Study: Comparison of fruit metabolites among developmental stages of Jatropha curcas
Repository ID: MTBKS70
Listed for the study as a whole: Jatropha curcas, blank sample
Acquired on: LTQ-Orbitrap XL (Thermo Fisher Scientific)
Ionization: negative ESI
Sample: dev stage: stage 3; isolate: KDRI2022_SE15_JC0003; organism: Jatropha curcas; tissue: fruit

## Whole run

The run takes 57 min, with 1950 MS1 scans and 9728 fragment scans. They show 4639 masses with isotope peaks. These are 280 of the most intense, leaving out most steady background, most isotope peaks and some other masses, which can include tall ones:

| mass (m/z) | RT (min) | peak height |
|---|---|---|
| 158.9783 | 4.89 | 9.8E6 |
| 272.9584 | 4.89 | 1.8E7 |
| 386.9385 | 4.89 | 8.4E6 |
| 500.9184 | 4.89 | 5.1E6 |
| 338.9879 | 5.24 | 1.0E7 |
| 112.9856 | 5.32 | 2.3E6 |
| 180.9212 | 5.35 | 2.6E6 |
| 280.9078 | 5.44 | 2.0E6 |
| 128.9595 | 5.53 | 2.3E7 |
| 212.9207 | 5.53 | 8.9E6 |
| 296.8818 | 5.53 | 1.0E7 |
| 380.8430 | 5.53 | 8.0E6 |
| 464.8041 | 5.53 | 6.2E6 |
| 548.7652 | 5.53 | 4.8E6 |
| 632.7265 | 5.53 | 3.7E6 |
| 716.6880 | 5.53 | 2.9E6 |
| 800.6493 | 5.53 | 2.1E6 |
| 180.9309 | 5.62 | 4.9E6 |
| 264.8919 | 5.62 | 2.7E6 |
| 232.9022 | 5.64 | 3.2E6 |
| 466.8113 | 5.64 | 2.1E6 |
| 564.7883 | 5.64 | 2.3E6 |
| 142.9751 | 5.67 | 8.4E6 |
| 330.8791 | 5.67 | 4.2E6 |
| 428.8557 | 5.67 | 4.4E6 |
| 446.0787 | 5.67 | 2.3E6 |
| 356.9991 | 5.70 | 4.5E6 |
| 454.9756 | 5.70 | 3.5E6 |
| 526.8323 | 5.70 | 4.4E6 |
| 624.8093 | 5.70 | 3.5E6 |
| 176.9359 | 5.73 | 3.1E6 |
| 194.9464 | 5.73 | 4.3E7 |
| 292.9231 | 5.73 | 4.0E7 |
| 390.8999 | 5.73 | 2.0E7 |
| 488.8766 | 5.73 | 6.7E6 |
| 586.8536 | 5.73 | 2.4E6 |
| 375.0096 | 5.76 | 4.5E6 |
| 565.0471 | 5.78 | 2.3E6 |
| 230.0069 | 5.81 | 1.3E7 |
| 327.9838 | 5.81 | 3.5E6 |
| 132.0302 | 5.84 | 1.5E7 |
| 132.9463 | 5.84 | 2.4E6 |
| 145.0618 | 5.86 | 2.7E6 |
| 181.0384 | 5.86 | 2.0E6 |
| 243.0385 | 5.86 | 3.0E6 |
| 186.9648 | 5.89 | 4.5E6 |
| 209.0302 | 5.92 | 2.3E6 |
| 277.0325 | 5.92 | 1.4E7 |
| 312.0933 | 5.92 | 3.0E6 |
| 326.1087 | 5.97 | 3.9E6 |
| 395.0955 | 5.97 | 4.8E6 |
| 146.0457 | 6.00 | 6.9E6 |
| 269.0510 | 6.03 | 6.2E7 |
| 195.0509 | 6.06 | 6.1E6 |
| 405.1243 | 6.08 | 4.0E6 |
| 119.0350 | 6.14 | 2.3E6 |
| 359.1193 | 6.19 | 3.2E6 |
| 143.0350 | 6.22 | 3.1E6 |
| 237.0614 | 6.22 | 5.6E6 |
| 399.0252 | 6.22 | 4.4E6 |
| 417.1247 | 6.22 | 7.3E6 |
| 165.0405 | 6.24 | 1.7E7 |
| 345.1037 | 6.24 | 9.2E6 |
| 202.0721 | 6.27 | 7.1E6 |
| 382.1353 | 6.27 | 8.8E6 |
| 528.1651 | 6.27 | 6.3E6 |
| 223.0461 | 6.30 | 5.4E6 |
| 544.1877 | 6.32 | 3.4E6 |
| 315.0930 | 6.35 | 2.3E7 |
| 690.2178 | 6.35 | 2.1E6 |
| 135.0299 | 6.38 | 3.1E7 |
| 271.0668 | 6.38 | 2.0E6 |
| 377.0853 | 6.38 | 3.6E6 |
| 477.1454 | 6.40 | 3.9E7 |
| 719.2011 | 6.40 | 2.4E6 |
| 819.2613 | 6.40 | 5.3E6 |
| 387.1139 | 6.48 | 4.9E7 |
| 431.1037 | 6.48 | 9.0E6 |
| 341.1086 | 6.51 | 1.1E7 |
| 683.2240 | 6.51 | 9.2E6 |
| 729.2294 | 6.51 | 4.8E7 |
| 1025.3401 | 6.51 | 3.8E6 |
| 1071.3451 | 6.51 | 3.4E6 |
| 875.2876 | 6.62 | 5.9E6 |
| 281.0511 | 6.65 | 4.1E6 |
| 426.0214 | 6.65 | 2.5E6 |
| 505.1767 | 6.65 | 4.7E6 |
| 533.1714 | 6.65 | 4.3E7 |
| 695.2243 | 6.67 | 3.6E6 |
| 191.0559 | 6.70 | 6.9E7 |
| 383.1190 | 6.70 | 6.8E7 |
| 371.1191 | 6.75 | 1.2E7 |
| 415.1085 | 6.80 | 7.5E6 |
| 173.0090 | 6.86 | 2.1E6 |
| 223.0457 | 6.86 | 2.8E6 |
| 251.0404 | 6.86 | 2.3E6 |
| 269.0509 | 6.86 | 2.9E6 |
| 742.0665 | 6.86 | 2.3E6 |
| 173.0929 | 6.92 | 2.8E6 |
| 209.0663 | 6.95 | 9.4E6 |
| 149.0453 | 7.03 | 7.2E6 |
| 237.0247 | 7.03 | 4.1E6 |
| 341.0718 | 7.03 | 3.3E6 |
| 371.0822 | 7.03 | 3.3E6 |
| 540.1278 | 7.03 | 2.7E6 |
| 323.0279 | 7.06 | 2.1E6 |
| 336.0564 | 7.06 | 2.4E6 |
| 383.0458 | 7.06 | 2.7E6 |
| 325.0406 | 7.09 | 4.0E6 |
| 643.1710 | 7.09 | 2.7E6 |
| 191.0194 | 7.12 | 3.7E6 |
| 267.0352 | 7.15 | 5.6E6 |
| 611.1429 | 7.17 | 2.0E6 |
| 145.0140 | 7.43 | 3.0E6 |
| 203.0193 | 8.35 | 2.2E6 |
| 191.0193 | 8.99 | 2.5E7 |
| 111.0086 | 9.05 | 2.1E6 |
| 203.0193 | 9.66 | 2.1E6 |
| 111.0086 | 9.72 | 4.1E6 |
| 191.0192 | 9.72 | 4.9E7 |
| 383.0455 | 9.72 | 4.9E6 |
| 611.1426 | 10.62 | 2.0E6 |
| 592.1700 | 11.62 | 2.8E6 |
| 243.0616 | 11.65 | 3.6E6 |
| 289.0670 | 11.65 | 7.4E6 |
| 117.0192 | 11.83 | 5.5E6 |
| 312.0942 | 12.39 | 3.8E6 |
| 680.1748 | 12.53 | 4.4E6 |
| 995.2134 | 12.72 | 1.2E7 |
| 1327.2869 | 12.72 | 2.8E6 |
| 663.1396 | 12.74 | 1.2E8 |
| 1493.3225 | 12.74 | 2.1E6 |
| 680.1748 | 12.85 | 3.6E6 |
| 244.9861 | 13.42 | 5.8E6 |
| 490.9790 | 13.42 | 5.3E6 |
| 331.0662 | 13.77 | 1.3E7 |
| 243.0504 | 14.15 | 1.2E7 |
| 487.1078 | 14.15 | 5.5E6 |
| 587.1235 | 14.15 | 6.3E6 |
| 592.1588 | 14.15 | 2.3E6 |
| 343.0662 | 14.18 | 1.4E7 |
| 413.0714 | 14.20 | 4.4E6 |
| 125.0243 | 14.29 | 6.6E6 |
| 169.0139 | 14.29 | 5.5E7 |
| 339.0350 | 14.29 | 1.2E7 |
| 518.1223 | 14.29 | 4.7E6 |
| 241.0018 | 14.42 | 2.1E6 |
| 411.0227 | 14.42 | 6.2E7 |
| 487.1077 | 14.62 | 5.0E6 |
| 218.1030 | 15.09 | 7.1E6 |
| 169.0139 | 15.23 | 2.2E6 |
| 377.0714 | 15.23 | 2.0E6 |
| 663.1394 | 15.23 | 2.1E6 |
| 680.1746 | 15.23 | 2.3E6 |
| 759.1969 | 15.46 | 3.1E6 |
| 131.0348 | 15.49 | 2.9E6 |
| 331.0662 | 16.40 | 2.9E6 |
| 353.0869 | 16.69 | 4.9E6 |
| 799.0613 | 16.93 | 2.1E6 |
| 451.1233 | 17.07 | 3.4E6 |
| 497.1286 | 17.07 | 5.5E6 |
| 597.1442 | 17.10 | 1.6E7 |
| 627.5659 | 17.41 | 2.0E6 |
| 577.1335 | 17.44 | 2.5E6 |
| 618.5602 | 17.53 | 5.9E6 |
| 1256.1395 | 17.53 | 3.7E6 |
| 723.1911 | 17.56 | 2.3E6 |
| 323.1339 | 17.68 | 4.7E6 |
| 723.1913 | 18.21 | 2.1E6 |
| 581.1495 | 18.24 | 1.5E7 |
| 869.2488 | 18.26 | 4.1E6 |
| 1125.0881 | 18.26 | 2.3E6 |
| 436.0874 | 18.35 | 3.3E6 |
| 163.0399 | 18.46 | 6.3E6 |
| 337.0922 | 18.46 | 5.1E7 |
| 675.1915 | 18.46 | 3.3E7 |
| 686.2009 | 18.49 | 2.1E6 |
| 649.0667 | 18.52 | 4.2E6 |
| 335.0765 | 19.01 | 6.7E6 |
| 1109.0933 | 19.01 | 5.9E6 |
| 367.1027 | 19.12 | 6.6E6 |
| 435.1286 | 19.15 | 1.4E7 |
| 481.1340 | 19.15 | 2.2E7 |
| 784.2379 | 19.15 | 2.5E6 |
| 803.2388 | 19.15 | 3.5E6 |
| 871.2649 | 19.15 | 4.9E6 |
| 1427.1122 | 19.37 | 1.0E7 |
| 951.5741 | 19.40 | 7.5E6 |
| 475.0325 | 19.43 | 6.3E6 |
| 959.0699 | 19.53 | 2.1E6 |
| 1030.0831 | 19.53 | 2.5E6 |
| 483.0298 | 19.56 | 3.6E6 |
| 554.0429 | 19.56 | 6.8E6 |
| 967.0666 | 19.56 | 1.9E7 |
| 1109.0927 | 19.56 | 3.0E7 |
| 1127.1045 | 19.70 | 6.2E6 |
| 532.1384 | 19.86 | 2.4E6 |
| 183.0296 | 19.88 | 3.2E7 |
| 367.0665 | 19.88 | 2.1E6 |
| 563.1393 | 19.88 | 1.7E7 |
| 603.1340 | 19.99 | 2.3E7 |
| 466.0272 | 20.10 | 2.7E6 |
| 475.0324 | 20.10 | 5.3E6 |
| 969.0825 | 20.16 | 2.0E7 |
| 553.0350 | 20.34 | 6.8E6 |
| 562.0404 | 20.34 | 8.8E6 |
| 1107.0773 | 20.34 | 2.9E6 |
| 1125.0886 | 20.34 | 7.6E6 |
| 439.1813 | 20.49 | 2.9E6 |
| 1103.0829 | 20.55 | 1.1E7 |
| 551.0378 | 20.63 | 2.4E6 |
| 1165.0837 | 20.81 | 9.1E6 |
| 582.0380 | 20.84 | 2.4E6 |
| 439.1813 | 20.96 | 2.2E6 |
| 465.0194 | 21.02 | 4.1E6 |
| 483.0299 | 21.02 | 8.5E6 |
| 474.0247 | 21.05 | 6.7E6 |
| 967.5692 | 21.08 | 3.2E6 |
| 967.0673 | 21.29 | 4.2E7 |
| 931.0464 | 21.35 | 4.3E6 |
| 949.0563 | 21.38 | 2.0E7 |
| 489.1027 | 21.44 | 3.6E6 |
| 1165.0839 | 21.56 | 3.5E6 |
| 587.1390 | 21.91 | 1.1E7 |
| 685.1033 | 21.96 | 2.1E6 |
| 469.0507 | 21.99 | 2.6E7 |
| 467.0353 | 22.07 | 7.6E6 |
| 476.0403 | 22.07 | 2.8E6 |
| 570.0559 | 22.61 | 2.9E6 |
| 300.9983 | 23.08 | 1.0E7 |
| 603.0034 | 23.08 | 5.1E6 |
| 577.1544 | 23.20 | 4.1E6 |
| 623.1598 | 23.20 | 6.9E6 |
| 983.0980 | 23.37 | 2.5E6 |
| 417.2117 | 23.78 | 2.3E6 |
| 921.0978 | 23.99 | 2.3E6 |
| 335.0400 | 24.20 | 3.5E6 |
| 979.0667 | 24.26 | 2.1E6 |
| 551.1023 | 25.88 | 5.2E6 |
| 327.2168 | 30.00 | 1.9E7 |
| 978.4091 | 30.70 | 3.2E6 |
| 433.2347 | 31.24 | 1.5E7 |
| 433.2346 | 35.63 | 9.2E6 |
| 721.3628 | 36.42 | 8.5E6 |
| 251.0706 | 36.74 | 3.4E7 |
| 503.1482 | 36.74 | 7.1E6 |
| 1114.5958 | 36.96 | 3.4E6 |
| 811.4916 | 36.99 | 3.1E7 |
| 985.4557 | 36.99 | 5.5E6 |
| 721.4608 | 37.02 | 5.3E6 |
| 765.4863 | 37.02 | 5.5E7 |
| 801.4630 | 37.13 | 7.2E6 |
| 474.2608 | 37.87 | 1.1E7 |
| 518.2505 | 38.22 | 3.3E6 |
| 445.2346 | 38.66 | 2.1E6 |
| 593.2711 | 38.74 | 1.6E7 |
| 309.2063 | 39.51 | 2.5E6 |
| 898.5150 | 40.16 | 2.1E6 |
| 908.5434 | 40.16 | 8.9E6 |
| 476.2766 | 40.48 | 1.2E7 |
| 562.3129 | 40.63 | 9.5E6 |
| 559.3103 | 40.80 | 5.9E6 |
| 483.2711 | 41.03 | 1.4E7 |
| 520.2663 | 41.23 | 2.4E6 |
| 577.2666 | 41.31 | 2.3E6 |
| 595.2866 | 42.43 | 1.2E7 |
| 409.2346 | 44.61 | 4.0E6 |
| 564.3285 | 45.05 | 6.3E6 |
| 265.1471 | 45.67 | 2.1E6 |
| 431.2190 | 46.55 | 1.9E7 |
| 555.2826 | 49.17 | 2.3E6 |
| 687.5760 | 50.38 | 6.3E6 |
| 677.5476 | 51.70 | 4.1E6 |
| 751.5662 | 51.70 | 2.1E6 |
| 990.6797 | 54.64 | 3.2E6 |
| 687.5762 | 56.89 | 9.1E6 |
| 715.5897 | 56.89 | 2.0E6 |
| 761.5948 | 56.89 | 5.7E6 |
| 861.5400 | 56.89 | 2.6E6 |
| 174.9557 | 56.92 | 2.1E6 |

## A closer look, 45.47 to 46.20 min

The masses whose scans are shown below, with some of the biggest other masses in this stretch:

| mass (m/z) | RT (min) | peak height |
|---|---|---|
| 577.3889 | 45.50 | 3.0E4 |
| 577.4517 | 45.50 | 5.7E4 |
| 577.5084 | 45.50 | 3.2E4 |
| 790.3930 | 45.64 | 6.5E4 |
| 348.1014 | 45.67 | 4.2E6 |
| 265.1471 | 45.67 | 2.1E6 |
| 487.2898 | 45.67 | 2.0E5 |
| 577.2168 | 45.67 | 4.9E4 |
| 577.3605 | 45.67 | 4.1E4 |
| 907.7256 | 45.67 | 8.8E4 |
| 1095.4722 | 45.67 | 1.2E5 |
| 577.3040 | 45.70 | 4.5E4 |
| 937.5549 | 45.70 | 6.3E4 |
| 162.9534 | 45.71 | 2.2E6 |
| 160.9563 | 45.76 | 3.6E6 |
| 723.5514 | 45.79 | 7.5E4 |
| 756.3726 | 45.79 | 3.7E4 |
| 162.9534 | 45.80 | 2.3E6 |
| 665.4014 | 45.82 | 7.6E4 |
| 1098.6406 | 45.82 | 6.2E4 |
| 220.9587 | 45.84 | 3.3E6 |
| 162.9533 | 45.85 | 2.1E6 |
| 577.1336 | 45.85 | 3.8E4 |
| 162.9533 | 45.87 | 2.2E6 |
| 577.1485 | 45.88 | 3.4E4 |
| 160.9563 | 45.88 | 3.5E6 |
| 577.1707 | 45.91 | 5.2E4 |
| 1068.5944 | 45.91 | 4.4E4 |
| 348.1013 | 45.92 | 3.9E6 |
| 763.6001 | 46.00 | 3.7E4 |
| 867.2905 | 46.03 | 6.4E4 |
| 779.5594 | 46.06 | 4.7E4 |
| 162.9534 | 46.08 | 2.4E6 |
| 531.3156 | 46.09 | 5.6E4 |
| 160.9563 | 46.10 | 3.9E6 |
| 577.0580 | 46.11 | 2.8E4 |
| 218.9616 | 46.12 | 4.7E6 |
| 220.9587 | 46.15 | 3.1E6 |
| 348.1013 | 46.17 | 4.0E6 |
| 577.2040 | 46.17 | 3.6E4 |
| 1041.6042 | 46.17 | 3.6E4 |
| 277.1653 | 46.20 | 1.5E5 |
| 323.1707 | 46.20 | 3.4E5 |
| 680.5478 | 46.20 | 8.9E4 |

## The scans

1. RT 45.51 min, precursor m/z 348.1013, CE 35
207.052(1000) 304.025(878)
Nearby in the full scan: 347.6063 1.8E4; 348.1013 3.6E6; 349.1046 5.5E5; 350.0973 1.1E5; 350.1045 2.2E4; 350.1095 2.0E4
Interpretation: [M-H]- of C16H19N3O4S; a weak lead is Ampicillin, CC1(C)SC2C(NC(=O)C(N)c3ccccc3)C(=O)N2C1C(=O)O or something close to it. This scan alone may not settle the call.

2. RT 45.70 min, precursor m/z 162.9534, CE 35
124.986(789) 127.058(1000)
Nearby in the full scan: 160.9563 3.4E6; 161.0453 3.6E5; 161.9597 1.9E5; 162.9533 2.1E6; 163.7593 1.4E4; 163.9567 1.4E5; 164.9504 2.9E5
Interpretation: Best ion formula, uncertain: C6H3Cl2O-. What was isolated is the M+2 isotope of that ion.

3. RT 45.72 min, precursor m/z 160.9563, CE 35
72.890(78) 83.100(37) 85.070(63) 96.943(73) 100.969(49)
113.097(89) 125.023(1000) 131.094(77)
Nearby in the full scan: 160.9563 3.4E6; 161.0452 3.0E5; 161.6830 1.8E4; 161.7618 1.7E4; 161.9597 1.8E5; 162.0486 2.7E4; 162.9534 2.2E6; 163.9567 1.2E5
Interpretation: Best ion formula, uncertain: C6H3Cl2O-. This scan alone may not settle the call. Much of the strong signal is not assigned to this ion.

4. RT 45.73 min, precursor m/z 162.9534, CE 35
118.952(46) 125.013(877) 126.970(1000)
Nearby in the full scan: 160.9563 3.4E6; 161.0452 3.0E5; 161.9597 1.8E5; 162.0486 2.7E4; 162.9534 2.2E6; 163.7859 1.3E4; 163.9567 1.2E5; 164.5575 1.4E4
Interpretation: Best ion formula, uncertain: C6H3Cl2O-. What was isolated is the M+2 isotope of that ion.

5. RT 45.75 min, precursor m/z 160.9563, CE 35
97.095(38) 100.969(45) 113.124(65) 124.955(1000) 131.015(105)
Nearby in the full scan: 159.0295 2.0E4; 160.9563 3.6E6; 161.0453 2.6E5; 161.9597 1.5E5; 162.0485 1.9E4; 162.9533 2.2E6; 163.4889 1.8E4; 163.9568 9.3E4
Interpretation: Best ion formula, uncertain: C6H3Cl2O-. This scan alone may not settle the call.

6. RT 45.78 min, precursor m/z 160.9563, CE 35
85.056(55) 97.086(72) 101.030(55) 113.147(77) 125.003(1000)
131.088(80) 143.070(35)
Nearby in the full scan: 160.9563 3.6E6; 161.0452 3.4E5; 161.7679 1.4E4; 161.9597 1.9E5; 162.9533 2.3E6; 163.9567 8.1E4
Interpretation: Best ion formula, uncertain: C6H3Cl2O-. This scan alone may not settle the call. Much of the strong signal is not assigned to this ion.

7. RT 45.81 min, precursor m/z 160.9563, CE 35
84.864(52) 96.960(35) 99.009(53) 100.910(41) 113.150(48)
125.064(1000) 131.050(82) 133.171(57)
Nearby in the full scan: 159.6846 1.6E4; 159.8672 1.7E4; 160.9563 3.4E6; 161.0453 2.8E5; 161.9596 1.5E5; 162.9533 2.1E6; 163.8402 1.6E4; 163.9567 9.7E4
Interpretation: Best ion formula, uncertain: C6H3Cl2O-. This scan alone may not settle the call. Much of the strong signal is not assigned to this ion.

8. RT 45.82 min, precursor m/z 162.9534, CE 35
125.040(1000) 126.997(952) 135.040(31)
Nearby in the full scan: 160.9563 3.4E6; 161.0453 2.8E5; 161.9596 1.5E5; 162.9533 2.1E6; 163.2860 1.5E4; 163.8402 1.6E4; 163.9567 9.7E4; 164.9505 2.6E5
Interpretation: Best ion formula, uncertain: C6H3Cl2O-. What was isolated is the M+2 isotope of that ion.

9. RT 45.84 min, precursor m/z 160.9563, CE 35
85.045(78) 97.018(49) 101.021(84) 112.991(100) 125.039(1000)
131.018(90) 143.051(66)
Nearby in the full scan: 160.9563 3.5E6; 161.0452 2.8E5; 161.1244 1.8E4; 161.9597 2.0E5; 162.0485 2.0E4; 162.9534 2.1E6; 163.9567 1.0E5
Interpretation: Best ion formula, uncertain: C6H3Cl2O-. This scan alone may not settle the call. Much of the strong signal is not assigned to this ion.

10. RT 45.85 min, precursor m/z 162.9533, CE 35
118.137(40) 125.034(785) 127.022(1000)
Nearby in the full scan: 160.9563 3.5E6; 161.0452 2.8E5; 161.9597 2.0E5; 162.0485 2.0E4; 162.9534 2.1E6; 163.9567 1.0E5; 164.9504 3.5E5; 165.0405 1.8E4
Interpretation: Best ion formula, uncertain: C6H3Cl2O-. What was isolated is the M+2 isotope of that ion.

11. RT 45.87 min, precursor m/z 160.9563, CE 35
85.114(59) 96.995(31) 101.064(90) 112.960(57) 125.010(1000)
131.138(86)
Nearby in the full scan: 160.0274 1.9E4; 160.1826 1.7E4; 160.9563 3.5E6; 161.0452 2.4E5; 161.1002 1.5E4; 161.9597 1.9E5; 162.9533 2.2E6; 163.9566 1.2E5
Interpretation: Best ion formula, uncertain: C6H3Cl2O-. This scan alone may not settle the call. Much of the strong signal is not assigned to this ion.

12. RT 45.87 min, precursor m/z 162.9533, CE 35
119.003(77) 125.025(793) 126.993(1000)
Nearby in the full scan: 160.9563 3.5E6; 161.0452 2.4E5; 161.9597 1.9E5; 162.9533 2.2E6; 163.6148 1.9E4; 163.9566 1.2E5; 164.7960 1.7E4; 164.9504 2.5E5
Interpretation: Best ion formula, uncertain: C6H3Cl2O-. What was isolated is the M+2 isotope of that ion.

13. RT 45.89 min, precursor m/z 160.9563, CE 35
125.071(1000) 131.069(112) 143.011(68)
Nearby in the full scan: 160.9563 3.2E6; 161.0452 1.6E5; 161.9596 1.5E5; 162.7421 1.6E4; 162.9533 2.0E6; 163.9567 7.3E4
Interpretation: Best ion formula, uncertain: C6H3Cl2O-. This scan alone may not settle the call. Much of the strong signal is not assigned to this ion.

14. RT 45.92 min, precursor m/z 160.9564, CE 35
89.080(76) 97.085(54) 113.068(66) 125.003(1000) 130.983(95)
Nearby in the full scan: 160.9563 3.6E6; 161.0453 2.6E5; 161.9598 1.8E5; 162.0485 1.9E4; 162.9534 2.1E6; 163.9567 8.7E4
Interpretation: Composition C6H3Cl2O-; not identified further. This scan alone may not settle the call. Much of the strong signal is not assigned to this ion.

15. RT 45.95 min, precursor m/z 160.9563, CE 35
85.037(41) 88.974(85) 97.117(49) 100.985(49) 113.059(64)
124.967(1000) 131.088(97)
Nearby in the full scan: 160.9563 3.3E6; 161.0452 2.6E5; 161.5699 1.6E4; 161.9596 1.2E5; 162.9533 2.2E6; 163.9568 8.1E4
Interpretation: Best ion formula, uncertain: C6H3Cl2O-. This scan alone may not settle the call. Much of the strong signal is not assigned to this ion.

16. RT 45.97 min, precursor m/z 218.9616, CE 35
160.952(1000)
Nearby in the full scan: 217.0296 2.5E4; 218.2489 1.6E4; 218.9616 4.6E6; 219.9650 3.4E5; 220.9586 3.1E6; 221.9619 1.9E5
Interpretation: Best ion formula, uncertain: C8H5Cl2O3-. Much of the strong signal is not assigned to this ion.

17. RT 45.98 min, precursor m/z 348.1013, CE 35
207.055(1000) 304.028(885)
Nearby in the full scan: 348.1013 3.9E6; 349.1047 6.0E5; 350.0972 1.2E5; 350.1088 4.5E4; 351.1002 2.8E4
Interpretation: [M-H]- of C16H19N3O4S; a weak lead is Ampicillin, CC1(C)SC2C(NC(=O)C(N)c3ccccc3)C(=O)N2C1C(=O)O or something close to it. This scan alone may not settle the call.

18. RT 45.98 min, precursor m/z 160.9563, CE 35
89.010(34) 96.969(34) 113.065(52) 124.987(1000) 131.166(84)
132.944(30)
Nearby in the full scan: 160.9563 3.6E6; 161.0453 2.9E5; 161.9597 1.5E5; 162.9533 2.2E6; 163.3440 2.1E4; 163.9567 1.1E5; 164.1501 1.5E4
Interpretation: Composition C6H3Cl2O-; not identified further. This scan alone may not settle the call. Much of the strong signal is not assigned to this ion.

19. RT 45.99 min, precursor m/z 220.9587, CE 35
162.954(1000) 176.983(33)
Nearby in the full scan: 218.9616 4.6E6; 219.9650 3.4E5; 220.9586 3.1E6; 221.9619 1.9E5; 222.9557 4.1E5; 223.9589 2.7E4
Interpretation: Composition C8H5Cl2O3-; not identified further. What was isolated is the M+2 isotope of that ion.

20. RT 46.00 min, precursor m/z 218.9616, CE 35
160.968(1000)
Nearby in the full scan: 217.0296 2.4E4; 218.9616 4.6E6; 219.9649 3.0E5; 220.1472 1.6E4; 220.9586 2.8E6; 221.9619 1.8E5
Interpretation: Best ion formula, uncertain: C8H5Cl2O3-. Much of the strong signal is not assigned to this ion.

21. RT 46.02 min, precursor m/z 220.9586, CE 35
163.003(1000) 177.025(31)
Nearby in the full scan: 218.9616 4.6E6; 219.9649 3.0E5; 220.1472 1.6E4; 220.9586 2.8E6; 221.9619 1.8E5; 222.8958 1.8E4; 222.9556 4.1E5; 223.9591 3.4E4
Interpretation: Best ion formula, uncertain: C8H5Cl2O3-. What was isolated is the M+2 isotope of that ion.

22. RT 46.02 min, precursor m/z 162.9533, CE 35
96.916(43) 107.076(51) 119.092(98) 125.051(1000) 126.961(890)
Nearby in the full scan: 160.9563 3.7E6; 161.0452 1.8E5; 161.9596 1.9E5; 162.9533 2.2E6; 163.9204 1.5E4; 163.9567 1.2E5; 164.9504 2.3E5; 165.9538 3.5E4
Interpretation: Best ion formula, uncertain: C6H3Cl2O-. What was isolated is the M+2 isotope of that ion.

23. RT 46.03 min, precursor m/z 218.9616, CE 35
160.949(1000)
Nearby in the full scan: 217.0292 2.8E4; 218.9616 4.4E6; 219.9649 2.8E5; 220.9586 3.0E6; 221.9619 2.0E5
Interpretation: Composition C8H5Cl2O3-; not identified further. This scan alone may not settle the call. Much of the strong signal is not assigned to this ion.

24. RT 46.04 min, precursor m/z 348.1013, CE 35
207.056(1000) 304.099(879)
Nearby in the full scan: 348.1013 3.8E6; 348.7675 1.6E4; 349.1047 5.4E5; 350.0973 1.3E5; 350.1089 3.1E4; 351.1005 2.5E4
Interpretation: [M-H]- of C16H19N3O4S; a weak lead is Ampicillin, CC1(C)SC2C(NC(=O)C(N)c3ccccc3)C(=O)N2C1C(=O)O or something close to it. This scan alone may not settle the call.
Peak formulas, by exact mass: 207.056 C13H7N2O-

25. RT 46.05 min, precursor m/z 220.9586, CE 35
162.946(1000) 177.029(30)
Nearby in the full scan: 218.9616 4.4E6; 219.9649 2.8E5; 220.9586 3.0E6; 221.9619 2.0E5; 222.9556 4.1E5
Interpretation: Composition C8H5Cl2O3-; not identified further. What was isolated is the M+2 isotope of that ion.

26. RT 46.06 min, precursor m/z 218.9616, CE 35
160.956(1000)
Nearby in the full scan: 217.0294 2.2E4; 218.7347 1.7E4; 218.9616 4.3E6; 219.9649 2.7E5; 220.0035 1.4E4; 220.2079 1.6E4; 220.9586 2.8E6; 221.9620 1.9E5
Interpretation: Composition C8H5Cl2O3-; not identified further. Likely class: Benzene and substituted derivatives.
Peak formulas, by exact mass: 160.956 C6H3Cl2O- (loss of C2H2O2)

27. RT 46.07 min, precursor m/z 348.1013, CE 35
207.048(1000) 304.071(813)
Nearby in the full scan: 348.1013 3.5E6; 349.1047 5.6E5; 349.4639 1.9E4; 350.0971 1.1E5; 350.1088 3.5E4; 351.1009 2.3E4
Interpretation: [M-H]- of C16H19N3O4S; a weak lead is Ampicillin, CC1(C)SC2C(NC(=O)C(N)c3ccccc3)C(=O)N2C1C(=O)O or something close to it. This scan alone may not settle the call.
Peak formulas, by exact mass: 207.048 C11H11O2S-

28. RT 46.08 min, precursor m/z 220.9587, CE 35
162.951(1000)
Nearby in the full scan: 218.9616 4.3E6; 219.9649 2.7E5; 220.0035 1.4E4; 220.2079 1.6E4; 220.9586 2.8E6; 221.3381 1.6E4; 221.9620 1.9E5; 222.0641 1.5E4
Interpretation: Composition C8H5Cl2O3-; not identified further. What was isolated is the M+2 isotope of that ion.

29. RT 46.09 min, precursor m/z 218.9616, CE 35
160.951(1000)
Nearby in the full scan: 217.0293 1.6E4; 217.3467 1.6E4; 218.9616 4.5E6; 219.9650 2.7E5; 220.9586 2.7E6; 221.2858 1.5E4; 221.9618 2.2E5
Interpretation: Best ion formula, uncertain: C8H5Cl2O3-. Much of the strong signal is not assigned to this ion.

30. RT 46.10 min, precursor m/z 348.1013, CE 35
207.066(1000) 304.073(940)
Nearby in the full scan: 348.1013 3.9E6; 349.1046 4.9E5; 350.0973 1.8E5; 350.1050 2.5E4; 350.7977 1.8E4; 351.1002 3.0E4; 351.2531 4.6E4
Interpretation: [M-H]- of C16H19N3O4S; a weak lead is Ampicillin, CC1(C)SC2C(NC(=O)C(N)c3ccccc3)C(=O)N2C1C(=O)O or something close to it. This scan alone may not settle the call.
Peak formulas, by exact mass: 304.073 C14H14N3O3S- (loss of C2H4O); 207.066 C11H11O4-

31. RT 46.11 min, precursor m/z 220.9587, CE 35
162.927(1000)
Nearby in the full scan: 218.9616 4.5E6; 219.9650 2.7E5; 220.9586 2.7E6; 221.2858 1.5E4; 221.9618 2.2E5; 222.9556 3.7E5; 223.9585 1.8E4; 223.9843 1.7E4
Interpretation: Composition C8H5Cl2O3-; not identified further. What was isolated is the M+2 isotope of that ion.

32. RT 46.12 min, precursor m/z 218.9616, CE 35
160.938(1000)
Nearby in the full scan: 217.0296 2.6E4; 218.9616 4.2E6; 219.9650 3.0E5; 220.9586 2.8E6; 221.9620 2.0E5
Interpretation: Composition C8H5Cl2O3-; not identified further. This scan alone may not settle the call. Much of the strong signal is not assigned to this ion.

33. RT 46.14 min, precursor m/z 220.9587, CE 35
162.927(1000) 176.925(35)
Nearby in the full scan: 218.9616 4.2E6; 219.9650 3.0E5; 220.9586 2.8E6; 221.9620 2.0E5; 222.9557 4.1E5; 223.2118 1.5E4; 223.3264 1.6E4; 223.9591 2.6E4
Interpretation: Composition C8H5Cl2O3-; not identified further. What was isolated is the M+2 isotope of that ion.

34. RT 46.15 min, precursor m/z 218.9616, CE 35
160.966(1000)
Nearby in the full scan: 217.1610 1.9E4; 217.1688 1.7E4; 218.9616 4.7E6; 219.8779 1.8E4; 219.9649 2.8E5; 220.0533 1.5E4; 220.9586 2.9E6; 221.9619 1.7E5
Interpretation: Composition C8H5Cl2O3-; not identified further. This scan alone may not settle the call. Much of the strong signal is not assigned to this ion.

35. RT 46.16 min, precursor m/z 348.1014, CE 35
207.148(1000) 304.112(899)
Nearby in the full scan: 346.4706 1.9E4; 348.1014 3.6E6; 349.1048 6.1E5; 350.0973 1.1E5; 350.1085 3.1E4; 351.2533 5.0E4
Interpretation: Best ion formula, uncertain: C16H18N3O4S-. This scan alone may not settle the call. Much of the strong signal is not assigned to this ion.

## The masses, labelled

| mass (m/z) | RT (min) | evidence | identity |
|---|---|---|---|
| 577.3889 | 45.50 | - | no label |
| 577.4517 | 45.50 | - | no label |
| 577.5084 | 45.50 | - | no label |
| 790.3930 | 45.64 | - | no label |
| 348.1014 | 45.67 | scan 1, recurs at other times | tentatively Ampicillin or an isomer, C16H19N3O4S [M-H]- (perhaps background, or a peak's tail) |
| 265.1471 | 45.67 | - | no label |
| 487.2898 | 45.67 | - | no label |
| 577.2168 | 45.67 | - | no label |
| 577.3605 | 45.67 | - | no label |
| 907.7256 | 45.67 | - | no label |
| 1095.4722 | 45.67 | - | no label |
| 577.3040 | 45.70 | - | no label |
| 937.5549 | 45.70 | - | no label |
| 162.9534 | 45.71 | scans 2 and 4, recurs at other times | perhaps an isotope peak of C6H3Cl2O- (perhaps background, or a peak's tail) |
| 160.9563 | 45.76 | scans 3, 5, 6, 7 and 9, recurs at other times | tentatively C6H3Cl2O- (the spectrum may be mixed) (perhaps background, or a peak's tail) |
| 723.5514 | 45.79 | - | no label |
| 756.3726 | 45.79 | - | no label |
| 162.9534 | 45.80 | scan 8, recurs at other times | perhaps an isotope peak of C6H3Cl2O- (perhaps background, or a peak's tail) |
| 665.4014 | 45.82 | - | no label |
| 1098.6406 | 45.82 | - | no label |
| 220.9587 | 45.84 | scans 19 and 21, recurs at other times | perhaps an isotope peak of C8H5Cl2O3- (perhaps background, or a peak's tail) |
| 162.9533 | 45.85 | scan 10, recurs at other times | perhaps an isotope peak of C6H3Cl2O- (perhaps background, or a peak's tail) |
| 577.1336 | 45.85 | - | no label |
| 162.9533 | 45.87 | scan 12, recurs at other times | perhaps an isotope peak of C6H3Cl2O- (perhaps background, or a peak's tail) |
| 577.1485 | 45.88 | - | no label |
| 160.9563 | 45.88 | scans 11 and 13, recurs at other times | tentatively C6H3Cl2O- (the spectrum may be mixed) (perhaps background, or a peak's tail) |
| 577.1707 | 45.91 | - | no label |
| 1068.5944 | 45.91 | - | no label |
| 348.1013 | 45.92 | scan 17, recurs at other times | tentatively Ampicillin or an isomer, C16H19N3O4S [M-H]- (perhaps background, or a peak's tail) |
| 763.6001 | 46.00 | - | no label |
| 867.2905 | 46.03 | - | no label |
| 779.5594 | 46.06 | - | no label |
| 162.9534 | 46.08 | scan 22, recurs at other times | perhaps an isotope peak of C6H3Cl2O- (perhaps background, or a peak's tail) |
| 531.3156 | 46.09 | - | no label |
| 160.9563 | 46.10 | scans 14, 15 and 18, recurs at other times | probably C6H3Cl2O- (the spectrum may be mixed) (perhaps background, or a peak's tail) |
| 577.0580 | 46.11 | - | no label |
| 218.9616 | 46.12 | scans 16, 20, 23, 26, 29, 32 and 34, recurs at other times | tentatively C8H5Cl2O3- (the spectrum may be mixed) (perhaps background, or a peak's tail) |
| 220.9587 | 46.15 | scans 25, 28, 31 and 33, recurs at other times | perhaps an isotope peak of C8H5Cl2O3- (perhaps background, or a peak's tail) |
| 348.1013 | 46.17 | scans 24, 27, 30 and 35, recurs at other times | tentatively Ampicillin or an isomer, C16H19N3O4S [M-H]- (perhaps background, or a peak's tail) |
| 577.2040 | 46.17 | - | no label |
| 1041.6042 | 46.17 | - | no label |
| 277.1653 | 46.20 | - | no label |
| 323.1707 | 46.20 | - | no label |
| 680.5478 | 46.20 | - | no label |